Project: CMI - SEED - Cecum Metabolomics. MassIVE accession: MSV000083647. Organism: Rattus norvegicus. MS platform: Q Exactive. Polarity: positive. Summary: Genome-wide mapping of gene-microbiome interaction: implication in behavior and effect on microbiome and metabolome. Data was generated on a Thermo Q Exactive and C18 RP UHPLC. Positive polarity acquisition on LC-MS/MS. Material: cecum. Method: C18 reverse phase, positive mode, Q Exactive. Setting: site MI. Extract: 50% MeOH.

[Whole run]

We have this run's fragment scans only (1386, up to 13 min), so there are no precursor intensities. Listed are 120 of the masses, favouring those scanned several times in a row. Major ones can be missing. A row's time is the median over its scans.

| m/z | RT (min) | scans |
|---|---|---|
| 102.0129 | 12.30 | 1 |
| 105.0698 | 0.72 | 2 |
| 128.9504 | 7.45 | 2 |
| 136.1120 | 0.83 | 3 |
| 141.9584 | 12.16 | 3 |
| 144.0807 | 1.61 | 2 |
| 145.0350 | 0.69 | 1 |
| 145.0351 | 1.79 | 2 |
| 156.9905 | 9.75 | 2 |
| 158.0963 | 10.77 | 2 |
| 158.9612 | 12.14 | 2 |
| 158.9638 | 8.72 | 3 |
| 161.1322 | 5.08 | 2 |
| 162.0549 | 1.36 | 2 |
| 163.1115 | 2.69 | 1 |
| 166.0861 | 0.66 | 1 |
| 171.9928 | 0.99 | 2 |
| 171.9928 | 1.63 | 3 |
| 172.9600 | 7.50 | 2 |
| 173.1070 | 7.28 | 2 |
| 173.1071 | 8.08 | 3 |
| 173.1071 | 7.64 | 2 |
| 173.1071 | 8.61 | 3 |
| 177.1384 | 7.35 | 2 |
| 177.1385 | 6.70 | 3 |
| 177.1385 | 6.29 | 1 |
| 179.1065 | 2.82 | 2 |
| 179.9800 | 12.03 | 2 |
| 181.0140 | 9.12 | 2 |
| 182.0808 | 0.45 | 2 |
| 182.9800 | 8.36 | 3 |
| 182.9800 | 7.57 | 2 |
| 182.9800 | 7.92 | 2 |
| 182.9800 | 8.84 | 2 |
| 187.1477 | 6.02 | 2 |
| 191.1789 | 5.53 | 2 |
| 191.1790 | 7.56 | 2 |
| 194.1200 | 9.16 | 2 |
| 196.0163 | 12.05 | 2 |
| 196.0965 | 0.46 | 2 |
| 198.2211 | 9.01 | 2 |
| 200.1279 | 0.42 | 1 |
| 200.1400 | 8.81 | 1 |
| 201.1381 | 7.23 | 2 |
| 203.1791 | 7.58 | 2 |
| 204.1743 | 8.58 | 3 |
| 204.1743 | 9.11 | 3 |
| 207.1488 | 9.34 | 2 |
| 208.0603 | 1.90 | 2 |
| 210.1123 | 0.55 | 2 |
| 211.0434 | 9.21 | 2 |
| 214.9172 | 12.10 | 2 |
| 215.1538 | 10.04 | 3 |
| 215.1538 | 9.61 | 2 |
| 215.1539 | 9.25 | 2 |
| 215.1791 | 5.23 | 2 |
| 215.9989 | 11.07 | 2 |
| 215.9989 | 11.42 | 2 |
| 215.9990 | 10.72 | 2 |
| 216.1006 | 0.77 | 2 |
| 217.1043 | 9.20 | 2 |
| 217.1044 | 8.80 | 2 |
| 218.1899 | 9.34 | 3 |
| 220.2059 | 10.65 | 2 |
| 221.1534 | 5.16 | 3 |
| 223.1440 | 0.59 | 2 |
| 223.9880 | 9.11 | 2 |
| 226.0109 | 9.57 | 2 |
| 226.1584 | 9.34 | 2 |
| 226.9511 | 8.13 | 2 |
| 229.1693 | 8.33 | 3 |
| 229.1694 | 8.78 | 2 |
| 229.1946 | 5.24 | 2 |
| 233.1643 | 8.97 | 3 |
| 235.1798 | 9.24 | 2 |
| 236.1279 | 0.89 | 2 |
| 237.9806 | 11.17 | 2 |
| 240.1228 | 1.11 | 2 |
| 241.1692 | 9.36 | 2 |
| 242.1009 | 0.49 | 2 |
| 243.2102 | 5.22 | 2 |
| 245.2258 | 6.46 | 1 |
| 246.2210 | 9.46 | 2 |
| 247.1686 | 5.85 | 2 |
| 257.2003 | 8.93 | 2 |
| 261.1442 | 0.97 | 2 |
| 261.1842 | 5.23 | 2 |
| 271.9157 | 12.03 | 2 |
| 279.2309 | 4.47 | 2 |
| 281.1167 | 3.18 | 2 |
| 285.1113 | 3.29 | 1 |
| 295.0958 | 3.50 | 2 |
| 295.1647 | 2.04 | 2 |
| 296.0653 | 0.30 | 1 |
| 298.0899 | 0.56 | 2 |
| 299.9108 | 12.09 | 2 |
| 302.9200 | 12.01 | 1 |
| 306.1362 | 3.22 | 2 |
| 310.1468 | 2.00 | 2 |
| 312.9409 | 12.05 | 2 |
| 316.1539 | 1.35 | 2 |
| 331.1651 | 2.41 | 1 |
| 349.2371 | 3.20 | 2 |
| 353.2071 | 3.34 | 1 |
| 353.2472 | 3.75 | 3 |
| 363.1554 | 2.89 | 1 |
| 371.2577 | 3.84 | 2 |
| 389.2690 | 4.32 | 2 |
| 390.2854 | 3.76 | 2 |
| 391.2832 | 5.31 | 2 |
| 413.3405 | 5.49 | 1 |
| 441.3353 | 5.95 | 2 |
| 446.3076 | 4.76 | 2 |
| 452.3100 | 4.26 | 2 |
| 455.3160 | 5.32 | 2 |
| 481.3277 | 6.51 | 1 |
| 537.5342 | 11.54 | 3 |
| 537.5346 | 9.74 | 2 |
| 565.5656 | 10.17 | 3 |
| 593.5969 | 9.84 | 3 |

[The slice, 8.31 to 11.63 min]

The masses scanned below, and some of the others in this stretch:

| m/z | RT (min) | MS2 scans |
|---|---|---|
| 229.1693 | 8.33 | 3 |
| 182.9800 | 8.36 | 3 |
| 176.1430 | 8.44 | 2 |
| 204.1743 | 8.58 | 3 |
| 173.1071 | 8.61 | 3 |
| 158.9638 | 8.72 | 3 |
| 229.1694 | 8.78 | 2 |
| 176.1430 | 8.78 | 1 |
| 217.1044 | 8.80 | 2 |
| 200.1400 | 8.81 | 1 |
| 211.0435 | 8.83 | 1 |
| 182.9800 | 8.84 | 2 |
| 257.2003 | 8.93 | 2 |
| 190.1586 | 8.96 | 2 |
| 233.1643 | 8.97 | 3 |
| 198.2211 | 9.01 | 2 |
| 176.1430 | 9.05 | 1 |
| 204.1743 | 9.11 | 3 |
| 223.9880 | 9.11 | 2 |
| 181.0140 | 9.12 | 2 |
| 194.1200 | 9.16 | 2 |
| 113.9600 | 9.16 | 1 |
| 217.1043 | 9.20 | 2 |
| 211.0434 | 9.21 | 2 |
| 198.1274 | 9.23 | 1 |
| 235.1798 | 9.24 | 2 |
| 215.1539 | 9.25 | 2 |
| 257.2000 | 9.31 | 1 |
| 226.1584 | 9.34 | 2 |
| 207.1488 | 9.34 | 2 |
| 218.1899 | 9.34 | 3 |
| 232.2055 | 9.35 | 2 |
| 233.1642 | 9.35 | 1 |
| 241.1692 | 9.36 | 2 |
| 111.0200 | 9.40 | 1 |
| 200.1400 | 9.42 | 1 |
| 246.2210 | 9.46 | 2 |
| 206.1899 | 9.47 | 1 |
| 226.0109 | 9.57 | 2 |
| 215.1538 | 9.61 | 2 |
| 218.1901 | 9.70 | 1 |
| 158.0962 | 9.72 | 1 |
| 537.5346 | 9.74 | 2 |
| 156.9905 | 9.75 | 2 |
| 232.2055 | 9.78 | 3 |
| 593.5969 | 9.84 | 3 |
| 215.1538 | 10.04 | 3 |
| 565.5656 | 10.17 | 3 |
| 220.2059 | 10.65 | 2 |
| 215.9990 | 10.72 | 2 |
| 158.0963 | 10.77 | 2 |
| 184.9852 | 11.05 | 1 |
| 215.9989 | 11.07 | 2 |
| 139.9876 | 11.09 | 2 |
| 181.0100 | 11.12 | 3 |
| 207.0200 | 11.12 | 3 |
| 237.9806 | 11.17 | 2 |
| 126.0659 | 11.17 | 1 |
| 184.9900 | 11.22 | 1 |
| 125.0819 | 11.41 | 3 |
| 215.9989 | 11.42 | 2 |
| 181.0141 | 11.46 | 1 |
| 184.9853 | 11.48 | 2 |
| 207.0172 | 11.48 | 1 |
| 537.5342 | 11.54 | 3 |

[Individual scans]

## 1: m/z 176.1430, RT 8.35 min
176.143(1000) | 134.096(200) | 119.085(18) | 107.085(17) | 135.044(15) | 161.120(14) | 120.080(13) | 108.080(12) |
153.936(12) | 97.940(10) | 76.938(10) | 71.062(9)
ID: Composition C12H18N+; not identified further. Estimated probability 1.00.
Peak assignments:
  107.085 C8H11+ loss of C4H7N
  108.080 C7H10N+ loss of C5H8
  119.085 C9H11+ loss of C3H7N
  120.080 C8H10N+ loss of C4H8
  134.096 C9H12N+ loss of C3H6
  176.143 C12H18N+ (precursor)

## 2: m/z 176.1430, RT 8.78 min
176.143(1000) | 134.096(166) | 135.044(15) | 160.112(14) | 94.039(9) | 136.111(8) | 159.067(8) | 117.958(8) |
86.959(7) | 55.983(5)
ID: Composition C12H18N+; not identified further. Estimated probability 1.00.
Peak assignments:
  134.096 C9H12N+ loss of C3H6
  136.111 C9H14N+ loss of C3H4
  160.112 C11H14N+ loss of CH4
  176.143 C12H18N+ (precursor)

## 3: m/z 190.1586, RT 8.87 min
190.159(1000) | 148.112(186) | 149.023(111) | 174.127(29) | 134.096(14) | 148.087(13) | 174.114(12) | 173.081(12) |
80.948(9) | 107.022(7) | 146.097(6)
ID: Composition C13H20N+; not identified further. Estimated probability 1.00.
Possible structures for C13H19N [M+H]+ (probability):
  3,3-dimethyl-6-propan-2-yl-1,2-dihydroindole, CC(C)c1ccc2c(c1)NCC2(C)C 4%
  2-methyl-8-propan-2-yl-1,2,3,4-tetrahydroquinoline, CC1CCc2cccc(C(C)C)c2N1 4%
  3,3-dimethyl-7-propan-2-yl-1,2-dihydroindole, CC(C)c1cccc2c1NCC2(C)C 4%
  other 88%
Peak assignments:
  134.096 C9H12N+ loss of C4H8
  148.112 C10H14N+ loss of C3H6
  174.127 C12H16N+ loss of CH4
  190.159 C13H20N+ (precursor)

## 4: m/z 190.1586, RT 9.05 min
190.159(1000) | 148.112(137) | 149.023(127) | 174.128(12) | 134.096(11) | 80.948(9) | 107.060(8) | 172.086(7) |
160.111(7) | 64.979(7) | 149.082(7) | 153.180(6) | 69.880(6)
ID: Composition C13H20N+; not identified further. Estimated probability 1.00.
Possible structures for C13H19N [M+H]+ (probability):
  3,3-dimethyl-6-propan-2-yl-1,2-dihydroindole, CC(C)c1ccc2c(c1)NCC2(C)C 4%
  2-methyl-8-propan-2-yl-1,2,3,4-tetrahydroquinoline, CC1CCc2cccc(C(C)C)c2N1 4%
  3,3-dimethyl-7-propan-2-yl-1,2-dihydroindole, CC(C)c1cccc2c1NCC2(C)C 4%
  other 88%
Peak assignments:
  134.096 C9H12N+ loss of C4H8
  148.112 C10H14N+ loss of C3H6
  160.111 C11H14N+ loss of C2H6
  174.128 C12H16N+ loss of CH4
  190.159 C13H20N+ (precursor)

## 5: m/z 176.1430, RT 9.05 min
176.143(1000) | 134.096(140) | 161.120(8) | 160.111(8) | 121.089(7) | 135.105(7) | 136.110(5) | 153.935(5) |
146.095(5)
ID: Composition C12H18N+; not identified further. Estimated probability 1.00.
Peak assignments:
  134.096 C9H12N+ loss of C3H6
  160.111 C11H14N+ loss of CH4
  176.143 C12H18N+ (precursor)

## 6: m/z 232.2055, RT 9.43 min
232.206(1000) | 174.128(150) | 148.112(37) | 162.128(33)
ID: Composition C16H26N+; not identified further. Estimated probability 1.00.
Peak assignments:
  148.112 C10H14N+ loss of C6H12
  162.128 C11H16N+ loss of C5H10
  174.128 C12H16N+ loss of C4H10
  232.206 C16H26N+ (precursor)

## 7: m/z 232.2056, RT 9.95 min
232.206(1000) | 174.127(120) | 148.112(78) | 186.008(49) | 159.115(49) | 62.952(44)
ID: Composition C16H26N+; not identified further. Estimated probability 0.98.
Peak assignments:
  148.112 C10H14N+ loss of C6H12
  174.127 C12H16N+ loss of C4H10
  232.206 C16H26N+ (precursor)

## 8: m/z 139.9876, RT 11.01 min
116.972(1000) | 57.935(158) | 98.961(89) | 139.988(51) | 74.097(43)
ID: Reads as inorganic or metal-containing ion. Estimated probability 0.80.

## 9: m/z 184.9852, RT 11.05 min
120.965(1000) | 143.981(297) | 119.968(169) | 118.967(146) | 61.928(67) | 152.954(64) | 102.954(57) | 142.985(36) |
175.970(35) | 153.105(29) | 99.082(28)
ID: Reads as inorganic or metal-containing ion. Estimated probability 0.80.

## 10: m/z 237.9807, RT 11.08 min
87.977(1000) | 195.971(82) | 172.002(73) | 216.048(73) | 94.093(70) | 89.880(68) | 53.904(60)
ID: Reads as inorganic or metal-containing ion. Estimated probability 0.65.

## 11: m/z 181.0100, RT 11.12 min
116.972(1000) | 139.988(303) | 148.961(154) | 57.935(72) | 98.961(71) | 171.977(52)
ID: Reads as inorganic or metal-containing ion. Estimated probability 0.80.

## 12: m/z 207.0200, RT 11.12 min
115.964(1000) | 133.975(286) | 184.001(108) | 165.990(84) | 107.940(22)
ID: Reads as inorganic or metal-containing ion. This scan alone may not settle the call. Estimated probability 0.78.

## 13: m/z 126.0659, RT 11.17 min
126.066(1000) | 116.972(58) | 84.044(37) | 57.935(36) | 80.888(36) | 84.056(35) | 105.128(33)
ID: C5H8N3O+; most likely C5H7N3O as [M+H]+. No structure assigned.

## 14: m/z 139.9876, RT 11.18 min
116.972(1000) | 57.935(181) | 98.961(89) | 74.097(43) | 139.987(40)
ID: Reads as inorganic or metal-containing ion. Estimated probability 0.80.

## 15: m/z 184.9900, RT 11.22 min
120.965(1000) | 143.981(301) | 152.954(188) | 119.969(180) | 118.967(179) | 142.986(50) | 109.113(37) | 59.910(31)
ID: Reads as inorganic or metal-containing ion. Estimated probability 0.80.

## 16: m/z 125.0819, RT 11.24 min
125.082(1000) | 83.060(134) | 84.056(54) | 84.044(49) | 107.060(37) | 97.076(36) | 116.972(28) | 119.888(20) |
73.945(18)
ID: Tentative composition C5H9N4+.

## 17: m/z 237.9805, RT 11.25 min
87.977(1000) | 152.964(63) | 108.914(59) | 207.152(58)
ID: Reads as inorganic or metal-containing ion. Estimated probability 0.65.

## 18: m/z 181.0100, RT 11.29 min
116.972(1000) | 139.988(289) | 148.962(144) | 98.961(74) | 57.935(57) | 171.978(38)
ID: Reads as inorganic or metal-containing ion. Estimated probability 0.80.

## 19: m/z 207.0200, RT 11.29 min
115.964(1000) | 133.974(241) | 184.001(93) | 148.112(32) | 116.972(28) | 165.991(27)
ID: Reads as inorganic or metal-containing ion. This scan alone may not settle the call. Estimated probability 0.78.

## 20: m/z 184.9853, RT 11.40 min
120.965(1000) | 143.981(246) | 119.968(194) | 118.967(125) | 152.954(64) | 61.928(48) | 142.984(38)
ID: Reads as inorganic or metal-containing ion. Estimated probability 0.80.

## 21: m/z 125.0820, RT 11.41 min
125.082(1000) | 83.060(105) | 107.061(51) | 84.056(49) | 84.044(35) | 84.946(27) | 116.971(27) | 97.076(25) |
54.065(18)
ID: Tentative composition C5H9N4+.

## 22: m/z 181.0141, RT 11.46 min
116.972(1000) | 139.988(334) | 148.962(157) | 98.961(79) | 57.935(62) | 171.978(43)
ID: Reads as inorganic or metal-containing ion. Estimated probability 0.80.

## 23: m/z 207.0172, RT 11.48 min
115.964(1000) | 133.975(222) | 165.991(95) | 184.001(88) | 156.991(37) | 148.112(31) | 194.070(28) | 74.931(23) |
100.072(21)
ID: Reads as inorganic or metal-containing ion. Estimated probability 0.80.

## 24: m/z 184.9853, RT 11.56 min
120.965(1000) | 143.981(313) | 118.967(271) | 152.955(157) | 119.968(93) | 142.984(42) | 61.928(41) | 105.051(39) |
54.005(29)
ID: Reads as inorganic or metal-containing ion. Estimated probability 0.80.

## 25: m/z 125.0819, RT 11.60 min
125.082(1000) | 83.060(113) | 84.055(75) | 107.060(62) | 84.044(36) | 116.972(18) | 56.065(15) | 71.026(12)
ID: By mass alone: 84.055 C3H6N3+, 84.044 C4H6NO+, 83.060 C4H7N2+. Often a marker: 84.044 (glutamate or glutamine fragment); isomers are possible.

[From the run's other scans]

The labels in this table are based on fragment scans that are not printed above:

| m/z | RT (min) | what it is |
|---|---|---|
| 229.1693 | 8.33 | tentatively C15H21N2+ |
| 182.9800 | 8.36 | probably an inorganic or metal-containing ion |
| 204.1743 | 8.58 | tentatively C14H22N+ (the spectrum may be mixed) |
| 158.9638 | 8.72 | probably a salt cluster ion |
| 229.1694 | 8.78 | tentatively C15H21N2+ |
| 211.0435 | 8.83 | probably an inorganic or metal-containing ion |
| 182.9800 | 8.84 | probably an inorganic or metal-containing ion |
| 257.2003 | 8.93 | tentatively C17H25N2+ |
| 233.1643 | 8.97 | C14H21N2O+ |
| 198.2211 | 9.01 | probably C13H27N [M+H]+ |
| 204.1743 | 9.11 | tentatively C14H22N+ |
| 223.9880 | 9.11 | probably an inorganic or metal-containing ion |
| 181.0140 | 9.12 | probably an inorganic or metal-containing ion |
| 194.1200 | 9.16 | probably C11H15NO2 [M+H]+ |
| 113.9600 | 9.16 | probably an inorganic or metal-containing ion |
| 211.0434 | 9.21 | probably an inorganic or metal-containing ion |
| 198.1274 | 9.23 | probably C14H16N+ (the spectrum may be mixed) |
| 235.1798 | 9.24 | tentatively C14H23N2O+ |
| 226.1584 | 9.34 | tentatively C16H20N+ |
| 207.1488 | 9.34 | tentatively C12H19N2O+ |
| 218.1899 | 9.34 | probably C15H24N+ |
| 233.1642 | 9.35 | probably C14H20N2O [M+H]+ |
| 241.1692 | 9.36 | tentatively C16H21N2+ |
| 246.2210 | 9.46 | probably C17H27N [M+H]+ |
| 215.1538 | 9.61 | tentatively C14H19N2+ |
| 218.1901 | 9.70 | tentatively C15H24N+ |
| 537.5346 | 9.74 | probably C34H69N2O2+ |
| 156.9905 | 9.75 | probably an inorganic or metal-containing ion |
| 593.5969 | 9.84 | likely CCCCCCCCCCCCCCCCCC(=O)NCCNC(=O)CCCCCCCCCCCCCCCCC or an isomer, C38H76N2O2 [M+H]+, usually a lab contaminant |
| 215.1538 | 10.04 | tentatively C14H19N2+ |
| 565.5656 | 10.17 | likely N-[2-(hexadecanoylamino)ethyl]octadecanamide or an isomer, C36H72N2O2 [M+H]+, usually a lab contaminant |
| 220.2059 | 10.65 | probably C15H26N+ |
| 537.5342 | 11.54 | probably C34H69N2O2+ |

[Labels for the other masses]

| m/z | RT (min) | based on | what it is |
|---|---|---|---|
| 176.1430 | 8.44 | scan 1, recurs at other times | C12H18N+ (perhaps background, or a peak's tail) |
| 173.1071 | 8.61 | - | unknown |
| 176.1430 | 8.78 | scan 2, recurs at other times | C12H18N+ (perhaps background, or a peak's tail) |
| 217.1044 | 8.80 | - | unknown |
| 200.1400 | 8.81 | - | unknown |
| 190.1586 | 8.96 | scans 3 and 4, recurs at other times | C13H20N+ (perhaps background, or a peak's tail) |
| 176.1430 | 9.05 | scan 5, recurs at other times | C12H18N+ (perhaps background, or a peak's tail) |
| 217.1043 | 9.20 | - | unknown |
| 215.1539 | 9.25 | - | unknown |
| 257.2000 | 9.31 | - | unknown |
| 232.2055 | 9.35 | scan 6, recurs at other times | C16H26N+ (perhaps background, or a peak's tail) |
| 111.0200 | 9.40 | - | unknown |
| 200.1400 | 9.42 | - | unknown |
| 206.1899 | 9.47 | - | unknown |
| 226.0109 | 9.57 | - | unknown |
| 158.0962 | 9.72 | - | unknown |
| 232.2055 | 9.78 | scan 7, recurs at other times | C16H26N+ (perhaps background, or a peak's tail) |
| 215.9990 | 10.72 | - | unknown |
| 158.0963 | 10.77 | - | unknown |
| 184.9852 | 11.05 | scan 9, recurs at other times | probably an inorganic or metal-containing ion (perhaps background, or a peak's tail) |
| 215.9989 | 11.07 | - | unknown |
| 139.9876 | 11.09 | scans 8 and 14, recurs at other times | probably an inorganic or metal-containing ion (perhaps background, or a peak's tail) |
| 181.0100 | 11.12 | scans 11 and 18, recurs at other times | probably an inorganic or metal-containing ion (perhaps background, or a peak's tail) |
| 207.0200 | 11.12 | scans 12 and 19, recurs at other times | probably an inorganic or metal-containing ion (perhaps background, or a peak's tail) |
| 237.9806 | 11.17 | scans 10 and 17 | probably an inorganic or metal-containing ion |
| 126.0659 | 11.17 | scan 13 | probably C5H7N3O [M+H]+ |
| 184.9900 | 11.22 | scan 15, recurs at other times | probably an inorganic or metal-containing ion (perhaps background, or a peak's tail) |
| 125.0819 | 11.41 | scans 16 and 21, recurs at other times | tentatively C5H9N4+ (perhaps background, or a peak's tail) |
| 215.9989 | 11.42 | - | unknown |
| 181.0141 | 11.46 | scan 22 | probably an inorganic or metal-containing ion |
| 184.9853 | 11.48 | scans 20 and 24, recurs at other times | probably an inorganic or metal-containing ion (perhaps background, or a peak's tail) |
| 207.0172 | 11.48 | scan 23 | probably an inorganic or metal-containing ion |